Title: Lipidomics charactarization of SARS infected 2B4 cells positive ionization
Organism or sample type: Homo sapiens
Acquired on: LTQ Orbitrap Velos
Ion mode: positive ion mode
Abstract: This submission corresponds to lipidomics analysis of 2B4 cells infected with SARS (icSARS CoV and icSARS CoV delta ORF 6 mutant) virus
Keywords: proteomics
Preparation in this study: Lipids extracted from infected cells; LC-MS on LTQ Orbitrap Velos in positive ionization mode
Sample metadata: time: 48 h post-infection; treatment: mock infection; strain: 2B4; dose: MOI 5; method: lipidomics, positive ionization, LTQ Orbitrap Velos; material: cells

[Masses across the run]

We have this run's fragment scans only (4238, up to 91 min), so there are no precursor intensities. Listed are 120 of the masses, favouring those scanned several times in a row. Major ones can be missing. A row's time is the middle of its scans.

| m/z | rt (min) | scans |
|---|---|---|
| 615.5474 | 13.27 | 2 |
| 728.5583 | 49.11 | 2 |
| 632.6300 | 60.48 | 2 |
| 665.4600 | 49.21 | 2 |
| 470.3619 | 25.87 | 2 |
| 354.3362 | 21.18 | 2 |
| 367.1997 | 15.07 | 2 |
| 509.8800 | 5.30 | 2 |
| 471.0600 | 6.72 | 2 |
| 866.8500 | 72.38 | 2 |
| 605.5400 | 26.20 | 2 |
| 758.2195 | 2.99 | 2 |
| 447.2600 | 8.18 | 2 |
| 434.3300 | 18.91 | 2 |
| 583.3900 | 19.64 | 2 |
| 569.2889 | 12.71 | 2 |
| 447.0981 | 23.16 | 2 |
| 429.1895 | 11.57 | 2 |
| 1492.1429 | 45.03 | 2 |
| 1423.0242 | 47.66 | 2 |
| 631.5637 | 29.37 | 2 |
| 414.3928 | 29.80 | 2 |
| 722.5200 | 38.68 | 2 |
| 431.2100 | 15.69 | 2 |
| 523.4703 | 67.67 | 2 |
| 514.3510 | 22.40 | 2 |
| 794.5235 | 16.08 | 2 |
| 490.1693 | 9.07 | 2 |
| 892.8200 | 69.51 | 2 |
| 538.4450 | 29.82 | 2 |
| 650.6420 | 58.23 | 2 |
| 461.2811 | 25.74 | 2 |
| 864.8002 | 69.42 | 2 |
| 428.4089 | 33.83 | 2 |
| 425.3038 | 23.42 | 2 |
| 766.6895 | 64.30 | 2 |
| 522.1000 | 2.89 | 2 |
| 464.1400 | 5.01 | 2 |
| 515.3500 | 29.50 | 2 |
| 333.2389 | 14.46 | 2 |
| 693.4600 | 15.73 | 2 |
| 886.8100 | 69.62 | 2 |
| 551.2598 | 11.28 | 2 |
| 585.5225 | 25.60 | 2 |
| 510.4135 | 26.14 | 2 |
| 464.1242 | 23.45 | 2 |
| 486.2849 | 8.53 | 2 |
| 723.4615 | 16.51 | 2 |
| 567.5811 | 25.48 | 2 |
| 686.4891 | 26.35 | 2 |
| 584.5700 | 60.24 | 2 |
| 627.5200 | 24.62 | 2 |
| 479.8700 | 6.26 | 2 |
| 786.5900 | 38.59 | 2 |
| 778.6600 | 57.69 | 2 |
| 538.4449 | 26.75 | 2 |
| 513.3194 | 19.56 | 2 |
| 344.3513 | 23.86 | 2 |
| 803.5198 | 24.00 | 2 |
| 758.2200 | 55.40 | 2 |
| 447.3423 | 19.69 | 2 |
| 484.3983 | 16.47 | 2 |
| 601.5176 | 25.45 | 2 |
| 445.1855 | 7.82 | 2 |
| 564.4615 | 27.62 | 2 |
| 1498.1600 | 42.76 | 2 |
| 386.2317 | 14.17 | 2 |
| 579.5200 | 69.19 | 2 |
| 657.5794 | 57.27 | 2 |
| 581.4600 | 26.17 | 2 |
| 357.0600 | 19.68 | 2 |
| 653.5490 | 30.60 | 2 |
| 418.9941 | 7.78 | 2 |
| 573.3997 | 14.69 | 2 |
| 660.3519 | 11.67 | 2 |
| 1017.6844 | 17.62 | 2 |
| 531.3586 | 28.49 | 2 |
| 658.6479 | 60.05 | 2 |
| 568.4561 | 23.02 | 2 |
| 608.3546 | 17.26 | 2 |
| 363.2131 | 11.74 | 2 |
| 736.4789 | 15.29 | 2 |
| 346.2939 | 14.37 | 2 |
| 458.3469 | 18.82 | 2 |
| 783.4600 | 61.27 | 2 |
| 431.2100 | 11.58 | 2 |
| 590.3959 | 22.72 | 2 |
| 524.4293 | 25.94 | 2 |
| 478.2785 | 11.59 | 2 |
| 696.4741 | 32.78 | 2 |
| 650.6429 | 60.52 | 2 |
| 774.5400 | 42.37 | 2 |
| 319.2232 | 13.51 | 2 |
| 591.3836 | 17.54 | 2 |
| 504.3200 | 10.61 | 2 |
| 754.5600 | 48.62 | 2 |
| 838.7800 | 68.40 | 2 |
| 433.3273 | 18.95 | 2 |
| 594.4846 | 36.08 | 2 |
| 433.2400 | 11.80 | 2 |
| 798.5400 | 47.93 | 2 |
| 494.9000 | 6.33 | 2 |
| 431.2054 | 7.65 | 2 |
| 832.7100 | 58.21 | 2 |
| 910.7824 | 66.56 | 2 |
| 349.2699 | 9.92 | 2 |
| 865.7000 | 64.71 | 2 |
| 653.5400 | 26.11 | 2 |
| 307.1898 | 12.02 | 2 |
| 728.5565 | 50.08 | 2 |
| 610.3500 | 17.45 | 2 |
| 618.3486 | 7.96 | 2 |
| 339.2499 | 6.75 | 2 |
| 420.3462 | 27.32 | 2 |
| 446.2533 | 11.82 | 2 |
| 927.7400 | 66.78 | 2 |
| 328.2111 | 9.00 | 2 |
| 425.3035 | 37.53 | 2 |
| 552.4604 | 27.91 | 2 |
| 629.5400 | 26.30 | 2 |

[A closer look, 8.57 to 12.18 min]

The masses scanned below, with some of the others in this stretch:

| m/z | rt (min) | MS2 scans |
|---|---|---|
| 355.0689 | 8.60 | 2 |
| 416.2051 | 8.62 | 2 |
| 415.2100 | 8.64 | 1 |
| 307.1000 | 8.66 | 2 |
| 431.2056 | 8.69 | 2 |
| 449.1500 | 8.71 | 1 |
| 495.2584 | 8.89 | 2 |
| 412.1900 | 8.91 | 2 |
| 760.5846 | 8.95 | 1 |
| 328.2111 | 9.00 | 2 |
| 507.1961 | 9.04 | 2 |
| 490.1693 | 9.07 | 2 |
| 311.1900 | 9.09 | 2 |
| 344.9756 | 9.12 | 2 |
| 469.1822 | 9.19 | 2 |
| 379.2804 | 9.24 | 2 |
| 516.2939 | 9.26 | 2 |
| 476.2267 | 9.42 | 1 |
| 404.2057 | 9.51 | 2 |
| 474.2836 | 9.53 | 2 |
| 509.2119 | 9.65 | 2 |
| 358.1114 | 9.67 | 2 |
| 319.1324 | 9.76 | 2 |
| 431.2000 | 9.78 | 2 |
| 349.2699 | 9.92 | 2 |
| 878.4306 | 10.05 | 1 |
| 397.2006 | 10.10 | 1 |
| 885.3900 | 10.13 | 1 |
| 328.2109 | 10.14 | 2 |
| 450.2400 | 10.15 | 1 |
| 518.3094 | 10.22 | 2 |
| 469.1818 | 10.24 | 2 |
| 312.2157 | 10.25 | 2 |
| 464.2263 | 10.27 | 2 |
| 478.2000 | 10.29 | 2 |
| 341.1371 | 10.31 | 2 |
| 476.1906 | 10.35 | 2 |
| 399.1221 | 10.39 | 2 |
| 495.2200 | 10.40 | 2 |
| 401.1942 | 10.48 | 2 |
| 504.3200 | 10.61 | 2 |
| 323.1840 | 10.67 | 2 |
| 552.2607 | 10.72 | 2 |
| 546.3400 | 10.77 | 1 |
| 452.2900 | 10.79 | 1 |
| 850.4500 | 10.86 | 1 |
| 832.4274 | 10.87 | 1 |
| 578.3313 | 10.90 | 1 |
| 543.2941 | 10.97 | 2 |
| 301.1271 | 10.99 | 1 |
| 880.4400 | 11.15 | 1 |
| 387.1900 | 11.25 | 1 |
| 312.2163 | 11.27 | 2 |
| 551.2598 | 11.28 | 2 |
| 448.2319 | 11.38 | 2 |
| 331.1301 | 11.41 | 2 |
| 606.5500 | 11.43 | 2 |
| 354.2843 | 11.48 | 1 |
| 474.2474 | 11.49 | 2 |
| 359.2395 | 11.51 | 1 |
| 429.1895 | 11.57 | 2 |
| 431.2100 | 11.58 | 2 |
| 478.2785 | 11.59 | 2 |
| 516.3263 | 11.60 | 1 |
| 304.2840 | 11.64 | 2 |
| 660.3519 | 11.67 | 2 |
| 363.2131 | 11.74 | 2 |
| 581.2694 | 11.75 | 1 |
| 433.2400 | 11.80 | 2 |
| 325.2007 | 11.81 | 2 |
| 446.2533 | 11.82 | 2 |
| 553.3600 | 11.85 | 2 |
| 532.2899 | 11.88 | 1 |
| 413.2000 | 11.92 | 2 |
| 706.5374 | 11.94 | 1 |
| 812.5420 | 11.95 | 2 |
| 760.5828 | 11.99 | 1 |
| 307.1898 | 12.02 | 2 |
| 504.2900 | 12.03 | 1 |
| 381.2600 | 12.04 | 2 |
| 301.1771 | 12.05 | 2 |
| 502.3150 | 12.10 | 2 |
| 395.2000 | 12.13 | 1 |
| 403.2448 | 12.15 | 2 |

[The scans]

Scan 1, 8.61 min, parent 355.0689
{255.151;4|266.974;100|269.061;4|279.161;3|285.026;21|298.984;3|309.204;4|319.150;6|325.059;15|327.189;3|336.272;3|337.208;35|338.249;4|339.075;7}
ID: Reads as siloxane background ion. This scan alone may not settle the call.

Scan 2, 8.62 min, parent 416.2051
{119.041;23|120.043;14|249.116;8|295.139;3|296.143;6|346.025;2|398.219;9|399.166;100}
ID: Best ion formula, uncertain: C23H30NO6+. This scan alone may not settle the call.

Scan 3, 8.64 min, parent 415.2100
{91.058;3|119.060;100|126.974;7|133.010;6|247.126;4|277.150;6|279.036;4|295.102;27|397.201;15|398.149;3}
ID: Precursor loses H2O to 397.201. Small ions: 119.060 C7H7N2+. No formula scored well. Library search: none.

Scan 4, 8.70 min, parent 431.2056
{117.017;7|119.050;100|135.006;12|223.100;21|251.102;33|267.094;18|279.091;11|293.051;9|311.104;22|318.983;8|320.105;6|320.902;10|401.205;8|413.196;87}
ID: Composition C24H31O7+; not identified further. This scan alone may not settle the call.
Fragment ions:
- 119.050: C8H7O+
- 413.196: C24H29O6+ (H2O lost)

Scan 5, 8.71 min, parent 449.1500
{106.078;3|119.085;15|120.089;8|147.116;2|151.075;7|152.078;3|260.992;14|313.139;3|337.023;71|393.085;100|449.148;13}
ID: Best ion formula, uncertain: C19H31O8P2+. This scan alone may not settle the call.
Candidates for C19H30O8P2 [M+H]+, with the chance of each:
- CC(C)(C)c1ccc(OP2(=O)OCC3(COP(=O)(O)OC3)CO2)c(C(C)(C)C)c1, p=28%
- other, p=72%
Fragment ions:
- 119.085: C9H11+
- 151.075: C9H11O2+
- 260.992: C5H11O8P2+ (C14H20 lost)
- 337.023: C11H15O8P2+ (C8H16 lost)
- 393.085: C15H23O8P2+ (C4H8 lost)
- 449.148: precursor

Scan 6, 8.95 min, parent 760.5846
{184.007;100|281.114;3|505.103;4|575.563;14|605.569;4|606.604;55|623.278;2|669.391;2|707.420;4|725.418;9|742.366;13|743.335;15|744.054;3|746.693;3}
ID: Best ion formula, uncertain: C42H83NO8P+. This scan alone may not settle the call.

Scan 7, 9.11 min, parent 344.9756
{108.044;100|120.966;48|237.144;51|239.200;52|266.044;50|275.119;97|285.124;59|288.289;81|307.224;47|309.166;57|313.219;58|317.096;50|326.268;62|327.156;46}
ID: Small ions: 108.044 C6H6NO+. No formula scored well. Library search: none.

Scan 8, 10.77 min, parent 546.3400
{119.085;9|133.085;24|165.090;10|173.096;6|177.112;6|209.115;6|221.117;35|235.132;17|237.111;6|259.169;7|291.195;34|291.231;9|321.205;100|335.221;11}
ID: Small ions: 133.085 C6H13O3+, 119.085 C9H11+. Often a marker: 133.085 (polyethylene glycol unit); isomers are possible. No formula scored well. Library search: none.

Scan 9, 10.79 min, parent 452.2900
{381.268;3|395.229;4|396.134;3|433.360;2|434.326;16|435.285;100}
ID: Best ion formula, uncertain: C27H38N3O3+. This scan alone may not settle the call.

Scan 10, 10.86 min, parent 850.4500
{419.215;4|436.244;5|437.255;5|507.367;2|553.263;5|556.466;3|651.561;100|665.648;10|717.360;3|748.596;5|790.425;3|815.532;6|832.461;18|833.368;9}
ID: Best ion formula, uncertain: C42H69NNaO15+. This scan alone may not settle the call. Much of the strong signal is not assigned to this ion.

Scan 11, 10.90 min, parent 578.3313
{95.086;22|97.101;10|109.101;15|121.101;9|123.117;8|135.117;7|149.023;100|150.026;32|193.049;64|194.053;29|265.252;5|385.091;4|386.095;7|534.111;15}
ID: Small ions: 135.117 C10H15+, 123.117 C9H15+, 121.101 C9H13+, 109.101 C8H13+, 97.101 C7H13+, 95.086 C7H11+. No formula scored well. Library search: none.

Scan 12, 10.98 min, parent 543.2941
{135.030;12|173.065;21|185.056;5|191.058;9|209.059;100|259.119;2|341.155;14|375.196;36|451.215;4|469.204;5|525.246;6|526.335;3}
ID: Best ion formula, uncertain: C31H43O8+. This scan alone may not settle the call.
Fragment ions:
- 209.059: C14H9O2+

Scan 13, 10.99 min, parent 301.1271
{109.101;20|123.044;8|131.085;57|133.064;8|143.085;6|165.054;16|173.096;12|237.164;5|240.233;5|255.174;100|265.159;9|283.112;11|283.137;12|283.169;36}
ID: Small ions: 143.085 C11H11+, 131.085 C10H11+, 123.044 C7H7O2+, 109.101 C8H13+. No formula scored well. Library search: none.

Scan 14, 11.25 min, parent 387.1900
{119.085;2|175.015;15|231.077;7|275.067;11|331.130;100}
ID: No formula scored well. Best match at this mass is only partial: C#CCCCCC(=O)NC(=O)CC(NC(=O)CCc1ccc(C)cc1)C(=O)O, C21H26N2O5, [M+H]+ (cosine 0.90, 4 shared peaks).

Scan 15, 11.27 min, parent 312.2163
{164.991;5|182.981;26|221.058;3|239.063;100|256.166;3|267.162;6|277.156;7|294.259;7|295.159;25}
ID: Composition C17H30NO4+; not identified further. This scan alone may not settle the call. Much of the strong signal is not assigned to this ion.

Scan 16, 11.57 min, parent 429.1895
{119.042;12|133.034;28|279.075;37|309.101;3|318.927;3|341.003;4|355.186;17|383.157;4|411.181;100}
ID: Best ion formula, uncertain: C24H29O7+.
Fragment ions:
- 411.181: C24H27O6+ (H2O lost)

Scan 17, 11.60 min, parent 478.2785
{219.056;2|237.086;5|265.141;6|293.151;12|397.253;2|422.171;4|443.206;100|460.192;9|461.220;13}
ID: Composition C26H40NO7+; not identified further. This scan alone may not settle the call. Much of the strong signal is not assigned to this ion.

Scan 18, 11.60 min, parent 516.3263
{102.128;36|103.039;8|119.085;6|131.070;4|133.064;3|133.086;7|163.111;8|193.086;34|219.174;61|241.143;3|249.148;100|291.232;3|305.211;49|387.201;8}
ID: Small ions: 163.111 C11H15O+, 133.086 C6H13O3+, 119.085 C9H11+, 103.039 C4H7O3+, 102.128 C6H16N+. Ranked ion formulas (unconfirmed): C25H46N3O8+, score 0.40. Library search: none.

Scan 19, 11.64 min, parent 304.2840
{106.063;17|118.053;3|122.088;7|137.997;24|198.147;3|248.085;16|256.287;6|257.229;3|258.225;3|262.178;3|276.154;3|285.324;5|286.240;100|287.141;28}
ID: Composition C17H38NO3+; not identified further. This scan alone may not settle the call. Much of the strong signal is not assigned to this ion.

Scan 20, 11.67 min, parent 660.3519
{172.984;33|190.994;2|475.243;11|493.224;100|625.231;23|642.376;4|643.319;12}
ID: Composition C39H50NO8+; not identified further. This scan alone may not settle the call.

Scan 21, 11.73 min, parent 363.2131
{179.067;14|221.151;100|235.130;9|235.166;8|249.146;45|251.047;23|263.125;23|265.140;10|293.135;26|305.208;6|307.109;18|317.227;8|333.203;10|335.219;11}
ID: Precursor loses CO to 335.219. No formula scored well. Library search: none.

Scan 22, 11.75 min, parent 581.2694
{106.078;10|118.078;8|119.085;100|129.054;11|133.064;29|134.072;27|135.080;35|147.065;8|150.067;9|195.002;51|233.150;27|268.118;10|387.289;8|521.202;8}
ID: Small ions: 135.080 C9H11O+, 129.054 C6H9O3+, 119.085 C9H11+. Ranked ion formulas (unconfirmed): C28H41N2O11+, score 0.18. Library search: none.

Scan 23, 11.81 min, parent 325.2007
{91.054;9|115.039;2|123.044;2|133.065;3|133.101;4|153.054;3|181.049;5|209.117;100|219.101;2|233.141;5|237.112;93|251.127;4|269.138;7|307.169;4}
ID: Ion C18H29O5+, likely [M+H]+ of C18H28O5; structure open. This scan alone may not settle the call.
Fragment ions:
- 91.054: C7H7+
- 181.049: C9H9O4+ (C9H20O lost)
- 209.117: C12H17O3+ (C6H12O2 lost)
- 237.112: C13H17O4+ (C5H12O lost)
- 269.138: C14H21O5+ (C4H8 lost)

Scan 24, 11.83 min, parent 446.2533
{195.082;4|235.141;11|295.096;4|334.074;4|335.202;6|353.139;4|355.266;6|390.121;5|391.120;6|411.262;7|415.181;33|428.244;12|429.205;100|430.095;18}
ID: Best ion formula, uncertain: C25H36NO6+. This scan alone may not settle the call. Much of the strong signal is not assigned to this ion.

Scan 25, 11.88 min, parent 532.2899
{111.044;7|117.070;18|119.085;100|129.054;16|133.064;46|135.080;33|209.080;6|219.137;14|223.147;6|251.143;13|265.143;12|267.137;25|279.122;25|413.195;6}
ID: Ranked ion formulas (unconfirmed): C29H42NO8+, score 0.79. The first would be C29H38O8 as [M+NH4]+. Assuming C29H42NO8+: fragments: 413.195 C24H29O6+, 279.122 C15H19O5+, 267.137 C18H19O2+, 265.143 C15H21O4+, 251.143 C18H19O+, 223.147 C17H19+, 219.137 C14H19O2+, 209.080 C11H13O4+, 135.080 C9H11O+, 133.064 C9H9O+, 129.054 C6H9O3+, 119.085 C9H11+, 117.070 C9H9+, 111.044 C6H7O2+. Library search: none.

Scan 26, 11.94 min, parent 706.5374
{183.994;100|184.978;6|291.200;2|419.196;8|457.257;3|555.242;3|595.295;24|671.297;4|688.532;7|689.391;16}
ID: Best ion formula, uncertain: C38H77NO8P+.

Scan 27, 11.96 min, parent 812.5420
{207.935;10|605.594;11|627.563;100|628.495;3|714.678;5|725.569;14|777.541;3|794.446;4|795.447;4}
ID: Best ion formula, uncertain: C44H79NO10P+. Class: Glycerophospholipids. This scan alone may not settle the call.

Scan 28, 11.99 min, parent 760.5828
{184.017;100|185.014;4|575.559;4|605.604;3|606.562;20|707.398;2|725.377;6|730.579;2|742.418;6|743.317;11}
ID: Composition C42H83NO8P+; not identified further. This scan alone may not settle the call.

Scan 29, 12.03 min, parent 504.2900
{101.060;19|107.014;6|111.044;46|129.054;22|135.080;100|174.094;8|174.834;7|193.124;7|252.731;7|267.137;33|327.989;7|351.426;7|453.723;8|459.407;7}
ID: Small ions: 135.080 C9H11O+, 129.054 C6H9O3+, 111.044 C6H7O2+, 101.060 C5H9O2+. No formula scored well. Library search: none.

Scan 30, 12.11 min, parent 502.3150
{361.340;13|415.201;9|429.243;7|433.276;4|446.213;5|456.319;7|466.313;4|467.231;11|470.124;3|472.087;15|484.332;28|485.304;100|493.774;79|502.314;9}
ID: Best ion formula, uncertain: C29H44NO6+. This scan alone may not settle the call. Much of the strong signal is not assigned to this ion.

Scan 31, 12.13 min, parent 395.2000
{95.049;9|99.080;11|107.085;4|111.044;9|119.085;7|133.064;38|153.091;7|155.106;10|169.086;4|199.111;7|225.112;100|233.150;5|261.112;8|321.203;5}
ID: Small ions: 155.106 C9H15O2+, 119.085 C9H11+, 111.044 C6H7O2+, 99.080 C6H11O+, 95.049 C6H7O+. Ranked ion formulas (unconfirmed): C20H31N2O4S+, score 0.11. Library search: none.

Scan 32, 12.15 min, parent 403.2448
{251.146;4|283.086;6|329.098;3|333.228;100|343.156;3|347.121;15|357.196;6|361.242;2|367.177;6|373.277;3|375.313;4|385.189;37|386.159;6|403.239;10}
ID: Best ion formula, uncertain: C22H36NaO5+. This ion alone may not settle the call. Much of the strong signal is not assigned to this ion.

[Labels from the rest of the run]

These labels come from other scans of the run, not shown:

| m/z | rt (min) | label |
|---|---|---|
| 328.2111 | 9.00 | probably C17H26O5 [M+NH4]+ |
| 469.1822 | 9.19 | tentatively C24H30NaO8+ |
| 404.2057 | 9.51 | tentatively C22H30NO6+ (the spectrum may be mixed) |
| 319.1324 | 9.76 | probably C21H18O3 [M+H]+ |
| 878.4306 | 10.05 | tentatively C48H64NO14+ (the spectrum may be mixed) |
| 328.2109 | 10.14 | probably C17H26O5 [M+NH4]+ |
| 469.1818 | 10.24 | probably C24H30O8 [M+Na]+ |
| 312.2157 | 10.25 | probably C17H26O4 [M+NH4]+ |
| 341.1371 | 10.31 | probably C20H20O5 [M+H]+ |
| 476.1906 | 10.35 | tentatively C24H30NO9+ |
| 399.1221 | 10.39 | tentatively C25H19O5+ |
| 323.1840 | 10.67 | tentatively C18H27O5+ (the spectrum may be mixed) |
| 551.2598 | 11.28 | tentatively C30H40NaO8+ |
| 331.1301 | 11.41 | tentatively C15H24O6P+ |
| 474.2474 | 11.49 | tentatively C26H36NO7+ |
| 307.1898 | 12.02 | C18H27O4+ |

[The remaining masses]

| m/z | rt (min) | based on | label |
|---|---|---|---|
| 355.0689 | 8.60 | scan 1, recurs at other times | probably a siloxane background ion (perhaps background, or a peak's tail) |
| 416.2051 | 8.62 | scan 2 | tentatively C23H30NO6+ |
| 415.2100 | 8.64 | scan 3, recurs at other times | no label (perhaps background, or a peak's tail) |
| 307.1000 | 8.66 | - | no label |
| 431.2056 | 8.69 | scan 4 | probably C24H31O7+ |
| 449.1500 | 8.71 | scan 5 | tentatively C19H31O8P2+ |
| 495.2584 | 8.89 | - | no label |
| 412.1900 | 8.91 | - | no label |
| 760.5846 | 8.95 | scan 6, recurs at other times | tentatively C42H83NO8P+ (perhaps background, or a peak's tail) |
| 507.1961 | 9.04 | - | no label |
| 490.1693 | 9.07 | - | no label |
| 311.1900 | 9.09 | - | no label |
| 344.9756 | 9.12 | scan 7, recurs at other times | no label (perhaps background, or a peak's tail) |
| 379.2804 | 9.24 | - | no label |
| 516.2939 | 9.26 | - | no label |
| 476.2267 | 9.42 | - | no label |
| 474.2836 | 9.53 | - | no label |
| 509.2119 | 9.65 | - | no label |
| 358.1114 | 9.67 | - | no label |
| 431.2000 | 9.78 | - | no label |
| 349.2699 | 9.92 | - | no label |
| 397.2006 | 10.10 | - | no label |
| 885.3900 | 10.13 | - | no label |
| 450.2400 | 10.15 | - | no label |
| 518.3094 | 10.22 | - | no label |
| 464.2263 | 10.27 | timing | probably [M+NH4]+ of the molecule that gives 469.1818 (C24H30O8) |
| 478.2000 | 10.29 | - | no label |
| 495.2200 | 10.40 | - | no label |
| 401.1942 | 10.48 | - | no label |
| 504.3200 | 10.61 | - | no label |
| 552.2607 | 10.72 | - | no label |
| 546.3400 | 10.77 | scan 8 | no label |
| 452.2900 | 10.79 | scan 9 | tentatively C27H38N3O3+ |
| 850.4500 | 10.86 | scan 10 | tentatively C42H69NNaO15+ (the spectrum may be mixed) |
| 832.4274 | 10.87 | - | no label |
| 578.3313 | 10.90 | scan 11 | no label |
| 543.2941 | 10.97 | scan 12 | tentatively C31H43O8+ |
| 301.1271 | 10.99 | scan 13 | no label |
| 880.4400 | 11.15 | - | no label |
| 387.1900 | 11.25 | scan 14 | no label |
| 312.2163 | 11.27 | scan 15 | probably C17H30NO4+ (the spectrum may be mixed) |
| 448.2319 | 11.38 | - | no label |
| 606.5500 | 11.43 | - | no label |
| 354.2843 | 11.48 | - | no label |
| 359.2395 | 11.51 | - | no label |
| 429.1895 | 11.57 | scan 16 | tentatively C24H29O7+ |
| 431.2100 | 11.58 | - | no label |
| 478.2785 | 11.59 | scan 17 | probably C26H40NO7+ (the spectrum may be mixed) |
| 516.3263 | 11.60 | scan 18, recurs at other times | no label (perhaps background, or a peak's tail) |
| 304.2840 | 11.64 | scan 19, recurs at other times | probably C17H38NO3+ (the spectrum may be mixed) (perhaps background, or a peak's tail) |
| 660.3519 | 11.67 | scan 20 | probably C39H50NO8+ |
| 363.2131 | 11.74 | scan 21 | no label |
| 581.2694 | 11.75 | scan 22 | no label |
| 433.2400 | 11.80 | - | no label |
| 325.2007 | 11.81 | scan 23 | probably C18H28O5 [M+H]+ |
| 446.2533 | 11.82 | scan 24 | tentatively C25H36NO6+ (the spectrum may be mixed) |
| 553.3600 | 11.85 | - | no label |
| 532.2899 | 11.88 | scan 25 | no label |
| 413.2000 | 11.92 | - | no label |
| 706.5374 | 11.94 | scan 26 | tentatively C38H77NO8P+ |
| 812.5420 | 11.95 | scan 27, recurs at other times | tentatively C44H79NO10P+ (perhaps background, or a peak's tail) |
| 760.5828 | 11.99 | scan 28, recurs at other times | probably C42H83NO8P+ (perhaps background, or a peak's tail) |
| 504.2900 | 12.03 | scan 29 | no label |
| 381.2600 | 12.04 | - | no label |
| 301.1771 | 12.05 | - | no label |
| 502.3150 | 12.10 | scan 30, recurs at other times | tentatively C29H44NO6+ (the spectrum may be mixed) (perhaps background, or a peak's tail) |
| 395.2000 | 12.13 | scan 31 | no label |
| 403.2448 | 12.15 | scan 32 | tentatively C22H36NaO5+ (the spectrum may be mixed) |

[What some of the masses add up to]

- At 10.24 min, 2 masses probably come from one molecule, C24H30O8: 469.1818 [M+Na]+ and 464.2263 [M+NH4]+.